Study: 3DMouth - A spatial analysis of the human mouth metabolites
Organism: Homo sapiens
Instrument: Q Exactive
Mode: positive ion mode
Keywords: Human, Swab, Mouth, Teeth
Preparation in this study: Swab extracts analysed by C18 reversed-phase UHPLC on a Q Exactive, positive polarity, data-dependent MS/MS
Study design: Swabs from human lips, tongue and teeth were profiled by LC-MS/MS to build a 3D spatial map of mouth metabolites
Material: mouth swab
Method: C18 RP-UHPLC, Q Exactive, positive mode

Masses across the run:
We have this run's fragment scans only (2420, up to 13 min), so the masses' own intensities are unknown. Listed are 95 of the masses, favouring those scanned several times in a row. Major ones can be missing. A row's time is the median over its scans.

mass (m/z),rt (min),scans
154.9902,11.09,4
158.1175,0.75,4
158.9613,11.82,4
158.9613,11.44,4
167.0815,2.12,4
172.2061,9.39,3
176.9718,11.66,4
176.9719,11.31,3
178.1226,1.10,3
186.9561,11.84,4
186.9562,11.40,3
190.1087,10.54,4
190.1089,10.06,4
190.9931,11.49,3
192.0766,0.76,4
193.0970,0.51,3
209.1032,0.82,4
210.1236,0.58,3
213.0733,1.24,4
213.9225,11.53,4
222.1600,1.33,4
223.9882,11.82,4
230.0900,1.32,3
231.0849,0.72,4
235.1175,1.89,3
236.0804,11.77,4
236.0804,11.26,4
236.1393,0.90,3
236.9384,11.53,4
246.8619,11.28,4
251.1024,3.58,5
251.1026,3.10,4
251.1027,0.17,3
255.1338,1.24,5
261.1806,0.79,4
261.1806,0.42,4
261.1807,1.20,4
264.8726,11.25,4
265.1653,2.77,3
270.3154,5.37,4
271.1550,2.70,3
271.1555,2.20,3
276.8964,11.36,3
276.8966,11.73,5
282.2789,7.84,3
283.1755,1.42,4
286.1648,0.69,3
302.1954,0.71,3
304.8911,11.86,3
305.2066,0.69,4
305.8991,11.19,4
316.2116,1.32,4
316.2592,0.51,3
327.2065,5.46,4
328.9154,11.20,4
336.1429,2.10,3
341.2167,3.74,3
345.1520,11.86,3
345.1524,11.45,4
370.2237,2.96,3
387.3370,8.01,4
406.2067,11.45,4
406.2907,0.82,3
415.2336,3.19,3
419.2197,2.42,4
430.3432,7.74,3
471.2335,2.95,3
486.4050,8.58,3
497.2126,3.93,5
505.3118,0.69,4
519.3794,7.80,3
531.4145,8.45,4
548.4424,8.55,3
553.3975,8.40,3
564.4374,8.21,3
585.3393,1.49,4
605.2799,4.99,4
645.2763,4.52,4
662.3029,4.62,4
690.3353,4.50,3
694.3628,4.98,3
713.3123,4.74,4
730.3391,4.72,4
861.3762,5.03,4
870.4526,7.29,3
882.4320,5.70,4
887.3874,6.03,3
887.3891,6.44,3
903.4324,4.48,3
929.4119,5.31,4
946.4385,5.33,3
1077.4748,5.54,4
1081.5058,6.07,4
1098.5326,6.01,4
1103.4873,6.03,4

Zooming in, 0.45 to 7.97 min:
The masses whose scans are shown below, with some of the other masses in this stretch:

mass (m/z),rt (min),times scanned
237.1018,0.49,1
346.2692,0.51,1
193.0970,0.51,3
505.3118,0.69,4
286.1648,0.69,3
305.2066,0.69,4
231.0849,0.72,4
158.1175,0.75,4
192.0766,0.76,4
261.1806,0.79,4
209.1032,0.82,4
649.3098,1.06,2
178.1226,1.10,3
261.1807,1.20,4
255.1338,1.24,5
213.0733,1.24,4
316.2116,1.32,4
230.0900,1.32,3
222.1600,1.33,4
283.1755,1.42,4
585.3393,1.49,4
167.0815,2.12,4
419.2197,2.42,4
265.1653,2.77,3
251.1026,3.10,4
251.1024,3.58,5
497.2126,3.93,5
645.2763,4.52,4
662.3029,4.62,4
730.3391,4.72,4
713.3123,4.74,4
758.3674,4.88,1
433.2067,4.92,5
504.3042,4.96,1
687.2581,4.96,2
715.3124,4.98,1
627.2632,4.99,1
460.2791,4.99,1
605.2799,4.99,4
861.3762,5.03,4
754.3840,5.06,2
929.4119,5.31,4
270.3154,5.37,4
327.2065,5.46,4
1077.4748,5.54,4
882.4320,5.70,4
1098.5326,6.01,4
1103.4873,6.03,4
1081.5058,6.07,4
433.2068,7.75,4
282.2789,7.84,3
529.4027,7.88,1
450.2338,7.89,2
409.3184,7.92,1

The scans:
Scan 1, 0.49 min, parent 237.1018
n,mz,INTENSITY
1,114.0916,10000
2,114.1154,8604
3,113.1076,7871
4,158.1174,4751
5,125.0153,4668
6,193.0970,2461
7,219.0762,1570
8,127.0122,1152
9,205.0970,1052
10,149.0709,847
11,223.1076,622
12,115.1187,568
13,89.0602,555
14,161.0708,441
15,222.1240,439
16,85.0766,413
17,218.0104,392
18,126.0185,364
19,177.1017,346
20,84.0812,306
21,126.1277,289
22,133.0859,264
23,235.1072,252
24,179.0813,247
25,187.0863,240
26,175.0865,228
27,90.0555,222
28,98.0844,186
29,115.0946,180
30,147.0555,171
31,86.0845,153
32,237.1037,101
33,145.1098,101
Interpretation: Small ions: 113.1076 C6H13N2+, 89.0602 C4H9O2+.

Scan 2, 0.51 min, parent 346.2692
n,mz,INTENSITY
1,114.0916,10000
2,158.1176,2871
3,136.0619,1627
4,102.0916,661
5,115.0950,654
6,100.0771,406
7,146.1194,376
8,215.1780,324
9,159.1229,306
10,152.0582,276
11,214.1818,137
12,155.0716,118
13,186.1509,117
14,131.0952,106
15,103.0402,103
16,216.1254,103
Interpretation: Ion formula probably C22H36NO2+.
Fragment ions:
- 100.0771 C5H10NO+
- 102.0916 C5H12NO+
- 114.0916 C6H12NO+
- 158.1176 C8H16NO2+ (C14H20 lost)

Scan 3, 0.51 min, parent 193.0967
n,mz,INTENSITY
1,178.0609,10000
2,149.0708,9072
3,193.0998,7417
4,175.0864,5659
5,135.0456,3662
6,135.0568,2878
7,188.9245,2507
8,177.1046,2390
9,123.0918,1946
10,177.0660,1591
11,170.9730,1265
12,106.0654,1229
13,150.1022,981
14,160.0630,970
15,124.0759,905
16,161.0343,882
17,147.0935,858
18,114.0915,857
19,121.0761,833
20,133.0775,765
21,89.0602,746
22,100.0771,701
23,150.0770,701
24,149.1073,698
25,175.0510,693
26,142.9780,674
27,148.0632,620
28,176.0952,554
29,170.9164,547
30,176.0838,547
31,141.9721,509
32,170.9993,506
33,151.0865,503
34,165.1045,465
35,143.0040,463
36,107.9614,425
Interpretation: Likely formula C10H12N2O2 ([M+H]+, ion C10H13N2O2+).
Fragment ions:
- 100.0771 C5H10NO+ (C5H3NO lost)
- 106.0654 C7H8N+ (C3H5NO2 lost)
- 121.0761 C7H9N2+ (C3H4O2 lost)
- 123.0918 C7H11N2+ (C3H2O2 lost)
- 124.0759 C7H10NO+ (C3H3NO lost)
- 133.0775 C8H9N2+ (C2H4O2 lost)
- 135.0456 C8H7O2+ (C2H6N2 lost)
- 135.0568 C7H7N2O+ (C3H6O lost)
- 147.0935 C9H11N2+ (CH2O2 lost)
- 149.0708 C8H9N2O+ (C2H4O lost)
- 149.1073 C9H13N2+ (CO2 lost)
- 151.0865 C8H11N2O+ (C2H2O lost)
- 165.1045 C9H13N2O+ (CO lost)
- 175.0864 C10H11N2O+ (H2O lost)
- 177.0660 C9H9N2O2+ (CH4 lost)
- 193.0998 precursor

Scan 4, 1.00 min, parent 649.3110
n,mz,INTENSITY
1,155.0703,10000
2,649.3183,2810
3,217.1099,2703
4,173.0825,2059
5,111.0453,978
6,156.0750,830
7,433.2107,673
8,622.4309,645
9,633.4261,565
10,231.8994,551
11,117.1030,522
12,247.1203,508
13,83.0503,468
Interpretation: Ion formula probably C30H49O15+.
Fragment ions:
- 83.0503 C5H7O+
- 111.0453 C6H7O2+
- 217.1099 C10H17O5+
- 247.1203 C11H19O6+
- 433.2107 C20H33O10+
Structure candidates for C30H48O15 [M+H]+, most likely first:
- O=C1CCCCC(=O)OCCOCCOC(=O)CCCCC(=O)OCCOCCOC(=O)CCCCC(=O)OCCOCCO1 (in silico) 22%
- other 78%

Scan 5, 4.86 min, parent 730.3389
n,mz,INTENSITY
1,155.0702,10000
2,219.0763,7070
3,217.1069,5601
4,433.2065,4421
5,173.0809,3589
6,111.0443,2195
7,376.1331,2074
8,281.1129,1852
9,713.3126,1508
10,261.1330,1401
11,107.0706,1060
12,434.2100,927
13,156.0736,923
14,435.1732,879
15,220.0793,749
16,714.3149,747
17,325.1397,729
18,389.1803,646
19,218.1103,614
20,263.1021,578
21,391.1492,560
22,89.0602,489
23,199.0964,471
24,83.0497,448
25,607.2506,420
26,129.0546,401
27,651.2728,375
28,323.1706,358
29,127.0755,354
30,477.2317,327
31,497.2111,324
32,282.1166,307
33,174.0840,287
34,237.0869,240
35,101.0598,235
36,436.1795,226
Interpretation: Losses from the precursor: NH3 to 713.3126.

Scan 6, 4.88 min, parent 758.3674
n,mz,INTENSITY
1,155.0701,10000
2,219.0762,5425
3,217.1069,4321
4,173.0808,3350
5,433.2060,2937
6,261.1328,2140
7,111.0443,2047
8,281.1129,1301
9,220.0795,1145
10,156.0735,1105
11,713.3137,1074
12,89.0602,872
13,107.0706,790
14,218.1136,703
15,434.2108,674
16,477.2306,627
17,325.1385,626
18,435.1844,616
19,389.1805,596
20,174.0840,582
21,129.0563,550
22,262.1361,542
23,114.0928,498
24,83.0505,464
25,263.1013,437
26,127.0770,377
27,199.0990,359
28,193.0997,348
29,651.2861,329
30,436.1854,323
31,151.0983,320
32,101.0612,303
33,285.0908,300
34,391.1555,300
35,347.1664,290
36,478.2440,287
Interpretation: Losses from the precursor: C2H7N to 713.3137. Small ions: 89.0602 C4H9O2+. Candidate ion formulas, none certain: C43H56N3O5S2+, score 0.25.

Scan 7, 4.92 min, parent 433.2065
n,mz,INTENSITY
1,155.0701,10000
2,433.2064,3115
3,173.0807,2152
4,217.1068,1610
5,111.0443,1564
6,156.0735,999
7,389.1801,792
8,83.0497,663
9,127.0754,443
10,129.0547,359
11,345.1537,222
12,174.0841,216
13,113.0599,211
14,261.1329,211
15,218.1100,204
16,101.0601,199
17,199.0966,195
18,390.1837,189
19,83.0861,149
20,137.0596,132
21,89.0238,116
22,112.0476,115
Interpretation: Tentatively 1,4,7,14,17,20-hexaoxacyclohexacosane-8,13,21,26-tetrone, O=C1CCCCC(=O)OCCOCCOC(=O)CCCCC(=O)OCCOCCO1 (C20H32O10, [M+H]+). Class: Carboxylic acids and derivatives.
Fragment ions:
- 83.0497 C5H7O+
- 111.0443 C6H7O2+
- 127.0754 C7H11O2+
- 217.1068 C10H17O5+
- 389.1801 C18H29O9+ (C2H4O lost)
- 433.2064 precursor
Structure candidates for C20H32O10 [M+H]+, most likely first:
- 1,4,7,14,17,20-hexaoxacyclohexacosane-8,13,21,26-tetrone, O=C1CCCCC(=O)OCCOCCOC(=O)CCCCC(=O)OCCOCCO1 67%
- other 33%

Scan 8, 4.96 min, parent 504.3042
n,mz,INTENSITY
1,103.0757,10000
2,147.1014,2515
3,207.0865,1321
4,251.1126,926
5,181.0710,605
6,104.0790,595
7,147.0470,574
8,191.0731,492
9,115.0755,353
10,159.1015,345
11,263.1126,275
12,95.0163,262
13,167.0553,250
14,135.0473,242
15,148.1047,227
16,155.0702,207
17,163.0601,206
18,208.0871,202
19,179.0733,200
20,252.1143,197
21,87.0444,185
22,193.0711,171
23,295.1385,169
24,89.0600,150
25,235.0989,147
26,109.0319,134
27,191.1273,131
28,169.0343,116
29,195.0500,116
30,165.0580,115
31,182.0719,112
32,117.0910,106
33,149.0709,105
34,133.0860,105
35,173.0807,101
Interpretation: Ion formula probably C27H42N3O6+. The call may need more than this one scan.
Fragment ions:
- 103.0757 C5H11O2+
- 147.1014 C7H15O3+
- 181.0710 C6H13O6+
- 207.0865 C8H15O6+

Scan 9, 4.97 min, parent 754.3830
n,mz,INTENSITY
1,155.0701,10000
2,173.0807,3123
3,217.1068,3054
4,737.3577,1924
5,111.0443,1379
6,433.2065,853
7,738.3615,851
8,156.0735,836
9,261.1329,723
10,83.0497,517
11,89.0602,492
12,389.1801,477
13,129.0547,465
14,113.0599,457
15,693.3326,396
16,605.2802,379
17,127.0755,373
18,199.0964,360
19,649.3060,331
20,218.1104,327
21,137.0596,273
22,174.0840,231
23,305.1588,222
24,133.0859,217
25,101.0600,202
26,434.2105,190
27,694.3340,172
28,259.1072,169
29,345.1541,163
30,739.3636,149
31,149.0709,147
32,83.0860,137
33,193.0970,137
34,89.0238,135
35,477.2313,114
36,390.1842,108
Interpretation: Likely formula C34H56O17 ([M+NH4]+, ion C34H60NO17+).
Fragment ions:
- 83.0497 C5H7O+
- 89.0602 C4H9O2+
- 111.0443 C6H7O2+
- 113.0599 C6H9O2+
- 129.0547 C6H9O3+
- 217.1068 C10H17O5+
- 261.1329 C12H21O6+
- 433.2065 C20H33O10+
- 737.3577 C34H57O17+ (NH3 lost)

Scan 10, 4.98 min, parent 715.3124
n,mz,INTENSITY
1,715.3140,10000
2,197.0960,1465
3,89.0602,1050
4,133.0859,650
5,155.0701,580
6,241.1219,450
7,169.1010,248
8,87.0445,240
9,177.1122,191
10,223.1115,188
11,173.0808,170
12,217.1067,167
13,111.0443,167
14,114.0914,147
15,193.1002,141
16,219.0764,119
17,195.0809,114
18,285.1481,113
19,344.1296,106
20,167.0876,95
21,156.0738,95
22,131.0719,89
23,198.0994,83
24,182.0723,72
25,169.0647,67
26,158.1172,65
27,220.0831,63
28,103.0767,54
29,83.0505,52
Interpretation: Likely formula C32H52O16 ([M+Na]+, ion C32H52NaO16+). Class: Carboxylic acids and derivatives. This ion alone may not settle the call.
Fragment ions:
- 87.0445 C4H7O2+
- 89.0602 C4H9O2+
- 111.0443 C6H7O2+
- 131.0719 C6H11O3+
- 133.0859 C6H13O3+
- 167.0876 C13H11+
- 177.1122 C8H17O4+
- 715.3140 precursor

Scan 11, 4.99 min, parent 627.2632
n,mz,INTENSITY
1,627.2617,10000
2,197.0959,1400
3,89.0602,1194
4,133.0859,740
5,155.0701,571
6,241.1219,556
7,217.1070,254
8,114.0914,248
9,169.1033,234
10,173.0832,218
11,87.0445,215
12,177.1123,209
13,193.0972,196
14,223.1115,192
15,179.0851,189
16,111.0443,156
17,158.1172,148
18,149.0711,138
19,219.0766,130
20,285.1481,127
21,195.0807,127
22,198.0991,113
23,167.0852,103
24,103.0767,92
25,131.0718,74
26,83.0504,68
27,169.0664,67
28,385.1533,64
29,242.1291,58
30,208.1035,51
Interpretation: Ion formula probably C28H44NaO14+. This ion alone may not settle the call.
Fragment ions:
- 83.0504 C5H7O+
- 87.0445 C4H7O2+
- 89.0602 C4H9O2+
- 103.0767 C5H11O2+
- 111.0443 C6H7O2+
- 131.0718 C6H11O3+
- 133.0859 C6H13O3+
- 169.0664 C12H9O+
- 169.1033 C13H13+
- 177.1123 C8H17O4+
- 385.1533 C18H25O9+
- 627.2617 precursor

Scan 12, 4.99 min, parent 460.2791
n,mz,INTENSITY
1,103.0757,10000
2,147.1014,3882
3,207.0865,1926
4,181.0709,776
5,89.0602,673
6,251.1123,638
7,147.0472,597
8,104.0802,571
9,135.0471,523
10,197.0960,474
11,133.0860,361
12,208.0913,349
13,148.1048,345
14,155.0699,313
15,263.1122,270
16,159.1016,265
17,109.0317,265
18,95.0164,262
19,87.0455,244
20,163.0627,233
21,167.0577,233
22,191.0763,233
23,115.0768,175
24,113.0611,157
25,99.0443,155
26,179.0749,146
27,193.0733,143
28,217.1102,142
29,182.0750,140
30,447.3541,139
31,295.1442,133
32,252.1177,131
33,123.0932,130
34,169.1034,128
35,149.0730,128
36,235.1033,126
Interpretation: Ion formula probably C19H42NO11+. The call may need more than this one scan.
Fragment ions:
- 89.0602 C4H9O2+
- 103.0757 C5H11O2+
- 147.1014 C7H15O3+
- 181.0709 C6H13O6+
- 197.0960 C14H13O+
- 207.0865 C8H15O6+
- 251.1123 C10H19O7+
Structure candidates for C19H38O11 [M+NH4]+, most likely first:
- O=C(O)CCOCCOCCOCCOCCOCCOCCOCCOCCO 7%
- COC(=O)COCCOCCOCCOCCOCCOCCOCCOCCO 5%
- other 88%

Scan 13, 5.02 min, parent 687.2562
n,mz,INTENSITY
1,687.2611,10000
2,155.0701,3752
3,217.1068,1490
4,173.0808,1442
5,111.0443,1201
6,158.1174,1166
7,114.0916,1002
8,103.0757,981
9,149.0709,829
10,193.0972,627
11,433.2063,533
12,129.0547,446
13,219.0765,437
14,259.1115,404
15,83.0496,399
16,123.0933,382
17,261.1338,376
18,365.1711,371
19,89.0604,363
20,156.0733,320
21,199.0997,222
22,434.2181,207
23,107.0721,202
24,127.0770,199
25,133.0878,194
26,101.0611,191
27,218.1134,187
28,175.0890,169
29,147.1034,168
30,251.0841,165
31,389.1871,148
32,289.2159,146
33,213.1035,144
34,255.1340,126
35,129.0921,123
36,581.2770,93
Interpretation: Ion formula probably C30H48KO15+. This ion alone may not settle the call.
Fragment ions:
- 83.0496 C5H7O+
- 89.0604 C4H9O2+
- 101.0611 C5H9O2+
- 103.0757 C5H11O2+
- 107.0721 C4H11O3+
- 111.0443 C6H7O2+
- 127.0770 C7H11O2+
- 129.0547 C6H9O3+
- 133.0878 C6H13O3+
- 147.1034 C7H15O3+
- 175.0890 C10H16K+
- 193.0972 C10H18KO+
- 217.1068 C10H17O5+
- 219.0765 C11H16KO2+
- 261.1338 C12H21O6+
- 433.2063 C20H33O10+
- 687.2611 precursor

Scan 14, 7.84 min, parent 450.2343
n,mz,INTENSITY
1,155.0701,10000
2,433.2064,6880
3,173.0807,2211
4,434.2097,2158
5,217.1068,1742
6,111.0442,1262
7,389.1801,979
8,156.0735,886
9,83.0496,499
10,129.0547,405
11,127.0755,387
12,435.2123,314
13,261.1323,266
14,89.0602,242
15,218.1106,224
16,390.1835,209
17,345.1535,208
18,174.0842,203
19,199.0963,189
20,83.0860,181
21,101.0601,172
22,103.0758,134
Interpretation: [M+NH4]+ of C20H32O10, probably 1,4,7,14,17,20-hexaoxacyclohexacosane-8,13,21,26-tetrone, O=C1CCCCC(=O)OCCOCCOC(=O)CCCCC(=O)OCCOCCO1. Class: Carboxylic acids and derivatives.
Fragment ions:
- 83.0496 C5H7O+
- 111.0442 C6H7O2+
- 129.0547 C6H9O3+
- 217.1068 C10H17O5+
- 389.1801 C18H29O9+ (C2H7NO lost)
- 433.2064 C20H33O10+ (NH3 lost)
Structure candidates for C20H32O10 [M+NH4]+, most likely first:
- 1,4,7,14,17,20-hexaoxacyclohexacosane-8,13,21,26-tetrone, O=C1CCCCC(=O)OCCOCCOC(=O)CCCCC(=O)OCCOCCO1 74%
- other 26%

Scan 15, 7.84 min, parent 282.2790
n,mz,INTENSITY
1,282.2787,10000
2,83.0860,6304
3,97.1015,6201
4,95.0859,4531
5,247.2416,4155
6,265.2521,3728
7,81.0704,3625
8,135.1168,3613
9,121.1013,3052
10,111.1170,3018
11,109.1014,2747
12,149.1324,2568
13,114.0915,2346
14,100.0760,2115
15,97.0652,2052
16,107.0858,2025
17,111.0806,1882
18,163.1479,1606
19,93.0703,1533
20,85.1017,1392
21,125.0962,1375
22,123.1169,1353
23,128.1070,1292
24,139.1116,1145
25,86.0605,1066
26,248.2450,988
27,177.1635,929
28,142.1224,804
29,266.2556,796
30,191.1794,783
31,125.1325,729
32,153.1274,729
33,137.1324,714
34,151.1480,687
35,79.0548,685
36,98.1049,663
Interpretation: A weak lead: FA 18:1 amide, C18H35NO, [M+H]+.
Fragment ions:
- 79.0548 C6H7+
- 81.0704 C6H9+
- 83.0860 C6H11+ (C12H25NO lost)
- 85.1017 C6H13+ (C12H23NO lost)
- 86.0605 C4H8NO+ (C14H28 lost)
- 93.0703 C7H9+
- 95.0859 C7H11+ (C11H25NO lost)
- 97.0652 C6H9O+ (C12H27N lost)
- 97.1015 C7H13+ (C11H23NO lost)
- 100.0760 C5H10NO+ (C13H26 lost)
- 107.0858 C8H11+
- 109.1014 C8H13+ (C10H23NO lost)
- 111.0806 C7H11O+ (C11H25N lost)
- 111.1170 C8H15+ (C10H21NO lost)
- 114.0915 C6H12NO+ (C12H24 lost)
- 121.1013 C9H13+
- 123.1169 C9H15+ (C9H21NO lost)
- 125.0962 C8H13O+ (C10H23N lost)
- 125.1325 C9H17+ (C9H19NO lost)
- 128.1070 C7H14NO+ (C11H22 lost)
- 135.1168 C10H15+
- 137.1324 C10H17+ (C8H19NO lost)
- 139.1116 C9H15O+ (C9H21N lost)
- 142.1224 C8H16NO+ (C10H20 lost)
- 149.1324 C11H17+
- 151.1480 C11H19+ (C7H17NO lost)
- 153.1274 C10H17O+ (C8H19N lost)
- 247.2416 C18H31+ (H2O + NH3 lost)
- 265.2521 C18H33O+ (NH3 lost)
- 282.2787 precursor

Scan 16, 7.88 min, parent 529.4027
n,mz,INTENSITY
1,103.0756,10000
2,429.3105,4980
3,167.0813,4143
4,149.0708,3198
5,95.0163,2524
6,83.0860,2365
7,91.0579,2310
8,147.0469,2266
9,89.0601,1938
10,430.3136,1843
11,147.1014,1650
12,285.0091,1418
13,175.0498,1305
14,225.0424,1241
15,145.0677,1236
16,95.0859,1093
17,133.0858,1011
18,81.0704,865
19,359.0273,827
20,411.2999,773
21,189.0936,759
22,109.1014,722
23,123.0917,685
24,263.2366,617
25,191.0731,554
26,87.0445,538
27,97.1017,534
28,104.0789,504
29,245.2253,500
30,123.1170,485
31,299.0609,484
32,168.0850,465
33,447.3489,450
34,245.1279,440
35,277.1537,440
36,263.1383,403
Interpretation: Small ions: 97.1017 C7H13+, 89.0601 C4H9O2+, 87.0445 C4H7O2+, 83.0860 C6H11+.

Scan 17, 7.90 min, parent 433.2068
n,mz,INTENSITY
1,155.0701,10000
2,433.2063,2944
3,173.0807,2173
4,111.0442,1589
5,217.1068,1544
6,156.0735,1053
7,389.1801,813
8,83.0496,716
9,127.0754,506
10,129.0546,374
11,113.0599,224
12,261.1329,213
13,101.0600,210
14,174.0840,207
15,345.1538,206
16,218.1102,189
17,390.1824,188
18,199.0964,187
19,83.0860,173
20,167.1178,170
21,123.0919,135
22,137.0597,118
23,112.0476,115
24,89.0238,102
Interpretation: Tentatively 1,4,7,14,17,20-hexaoxacyclohexacosane-8,13,21,26-tetrone, O=C1CCCCC(=O)OCCOCCOC(=O)CCCCC(=O)OCCOCCO1 (C20H32O10, [M+H]+). Class: Carboxylic acids and derivatives.
Fragment ions:
- 83.0496 C5H7O+
- 111.0442 C6H7O2+
- 127.0754 C7H11O2+
- 217.1068 C10H17O5+
- 389.1801 C18H29O9+ (C2H4O lost)
- 433.2063 precursor
Structure candidates for C20H32O10 [M+H]+, most likely first:
- 1,4,7,14,17,20-hexaoxacyclohexacosane-8,13,21,26-tetrone, O=C1CCCCC(=O)OCCOCCOC(=O)CCCCC(=O)OCCOCCO1 67%
- other 33%

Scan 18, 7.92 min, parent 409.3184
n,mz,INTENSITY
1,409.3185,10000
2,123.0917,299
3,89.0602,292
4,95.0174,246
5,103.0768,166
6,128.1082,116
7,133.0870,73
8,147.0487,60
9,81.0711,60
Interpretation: Ion formula C25H42N2NaO+; adduct and structure open. This ion alone may not settle the call.

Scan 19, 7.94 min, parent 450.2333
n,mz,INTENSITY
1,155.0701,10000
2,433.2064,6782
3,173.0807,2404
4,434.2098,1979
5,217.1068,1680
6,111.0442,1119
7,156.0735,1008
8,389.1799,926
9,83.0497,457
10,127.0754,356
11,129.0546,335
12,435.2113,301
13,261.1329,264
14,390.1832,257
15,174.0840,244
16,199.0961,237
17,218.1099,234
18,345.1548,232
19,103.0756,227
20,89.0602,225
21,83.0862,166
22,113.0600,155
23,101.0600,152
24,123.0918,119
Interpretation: [M+NH4]+ of C20H32O10, probably 1,4,7,14,17,20-hexaoxacyclohexacosane-8,13,21,26-tetrone, O=C1CCCCC(=O)OCCOCCOC(=O)CCCCC(=O)OCCOCCO1. Class: Carboxylic acids and derivatives.
Fragment ions:
- 83.0497 C5H7O+
- 111.0442 C6H7O2+
- 217.1068 C10H17O5+
- 389.1799 C18H29O9+ (C2H7NO lost)
- 433.2064 C20H33O10+ (NH3 lost)
Structure candidates for C20H32O10 [M+NH4]+, most likely first:
- 1,4,7,14,17,20-hexaoxacyclohexacosane-8,13,21,26-tetrone, O=C1CCCCC(=O)OCCOCCOC(=O)CCCCC(=O)OCCOCCO1 74%
- other 26%

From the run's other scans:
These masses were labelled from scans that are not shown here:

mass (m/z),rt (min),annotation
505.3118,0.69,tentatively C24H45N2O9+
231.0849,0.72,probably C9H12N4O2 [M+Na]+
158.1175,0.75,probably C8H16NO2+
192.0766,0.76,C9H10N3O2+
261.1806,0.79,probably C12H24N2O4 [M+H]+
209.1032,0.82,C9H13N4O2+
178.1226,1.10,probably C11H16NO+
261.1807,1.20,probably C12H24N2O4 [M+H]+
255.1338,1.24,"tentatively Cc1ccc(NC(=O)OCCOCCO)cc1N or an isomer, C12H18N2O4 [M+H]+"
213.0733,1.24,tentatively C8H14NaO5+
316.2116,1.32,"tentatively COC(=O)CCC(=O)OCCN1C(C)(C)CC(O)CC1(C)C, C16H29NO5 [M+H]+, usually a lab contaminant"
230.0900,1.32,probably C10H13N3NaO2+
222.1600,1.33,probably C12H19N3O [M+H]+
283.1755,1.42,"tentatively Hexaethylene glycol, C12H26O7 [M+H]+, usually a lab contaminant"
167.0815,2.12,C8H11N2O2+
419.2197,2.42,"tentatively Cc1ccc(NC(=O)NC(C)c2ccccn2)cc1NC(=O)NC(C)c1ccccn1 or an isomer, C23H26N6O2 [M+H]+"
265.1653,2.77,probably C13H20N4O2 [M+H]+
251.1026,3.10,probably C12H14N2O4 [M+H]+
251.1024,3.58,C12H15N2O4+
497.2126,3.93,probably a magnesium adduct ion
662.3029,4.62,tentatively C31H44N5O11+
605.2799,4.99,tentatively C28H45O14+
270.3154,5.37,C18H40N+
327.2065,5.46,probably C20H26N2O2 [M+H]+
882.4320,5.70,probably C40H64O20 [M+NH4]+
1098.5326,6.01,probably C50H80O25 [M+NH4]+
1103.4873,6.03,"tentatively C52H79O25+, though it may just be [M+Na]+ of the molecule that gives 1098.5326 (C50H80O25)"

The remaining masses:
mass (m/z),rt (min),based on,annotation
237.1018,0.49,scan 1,unassigned
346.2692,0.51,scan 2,tentatively C22H36NO2+
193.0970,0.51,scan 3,probably C10H12N2O2 [M+H]+
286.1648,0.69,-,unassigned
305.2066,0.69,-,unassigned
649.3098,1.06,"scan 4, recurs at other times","tentatively C30H49O15+ (perhaps background, or a peak's tail)"
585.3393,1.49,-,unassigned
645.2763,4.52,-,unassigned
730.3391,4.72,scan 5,unassigned
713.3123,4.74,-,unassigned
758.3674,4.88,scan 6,unassigned
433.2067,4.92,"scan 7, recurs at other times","tentatively 1,4,7,14,17,20-hexaoxacyclohexacosane-8,13,21,26-tetrone, C20H32O10 [M+H]+, usually a lab contaminant (perhaps background, or a peak's tail)"
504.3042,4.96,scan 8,tentatively C27H42N3O6+
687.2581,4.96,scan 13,tentatively C30H48KO15+
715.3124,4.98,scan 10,probably C32H52O16 [M+Na]+
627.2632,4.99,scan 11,tentatively C28H44NaO14+
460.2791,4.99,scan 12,tentatively C19H42NO11+
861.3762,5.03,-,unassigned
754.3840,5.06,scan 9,probably C34H56O17 [M+NH4]+
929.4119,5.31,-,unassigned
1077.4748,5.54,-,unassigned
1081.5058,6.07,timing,probably [M+H]+ of the molecule that gives 1098.5326 (C50H80O25)
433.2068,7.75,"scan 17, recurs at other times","tentatively 1,4,7,14,17,20-hexaoxacyclohexacosane-8,13,21,26-tetrone, C20H32O10 [M+H]+, usually a lab contaminant (perhaps background, or a peak's tail)"
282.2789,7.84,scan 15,"tentatively FA 18:1 amide, C18H35NO [M+H]+, usually a lab contaminant"
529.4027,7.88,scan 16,unassigned
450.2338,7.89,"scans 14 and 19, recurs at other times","likely 1,4,7,14,17,20-hexaoxacyclohexacosane-8,13,21,26-tetrone, C20H32O10 [M+NH4]+, usually a lab contaminant (perhaps background, or a peak's tail)"
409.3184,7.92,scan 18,probably C25H42N2NaO+

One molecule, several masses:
- At 6.01 min, 2 masses probably come from one molecule, C50H80O25: 1098.5326 [M+NH4]+ and 1081.5058 [M+H]+.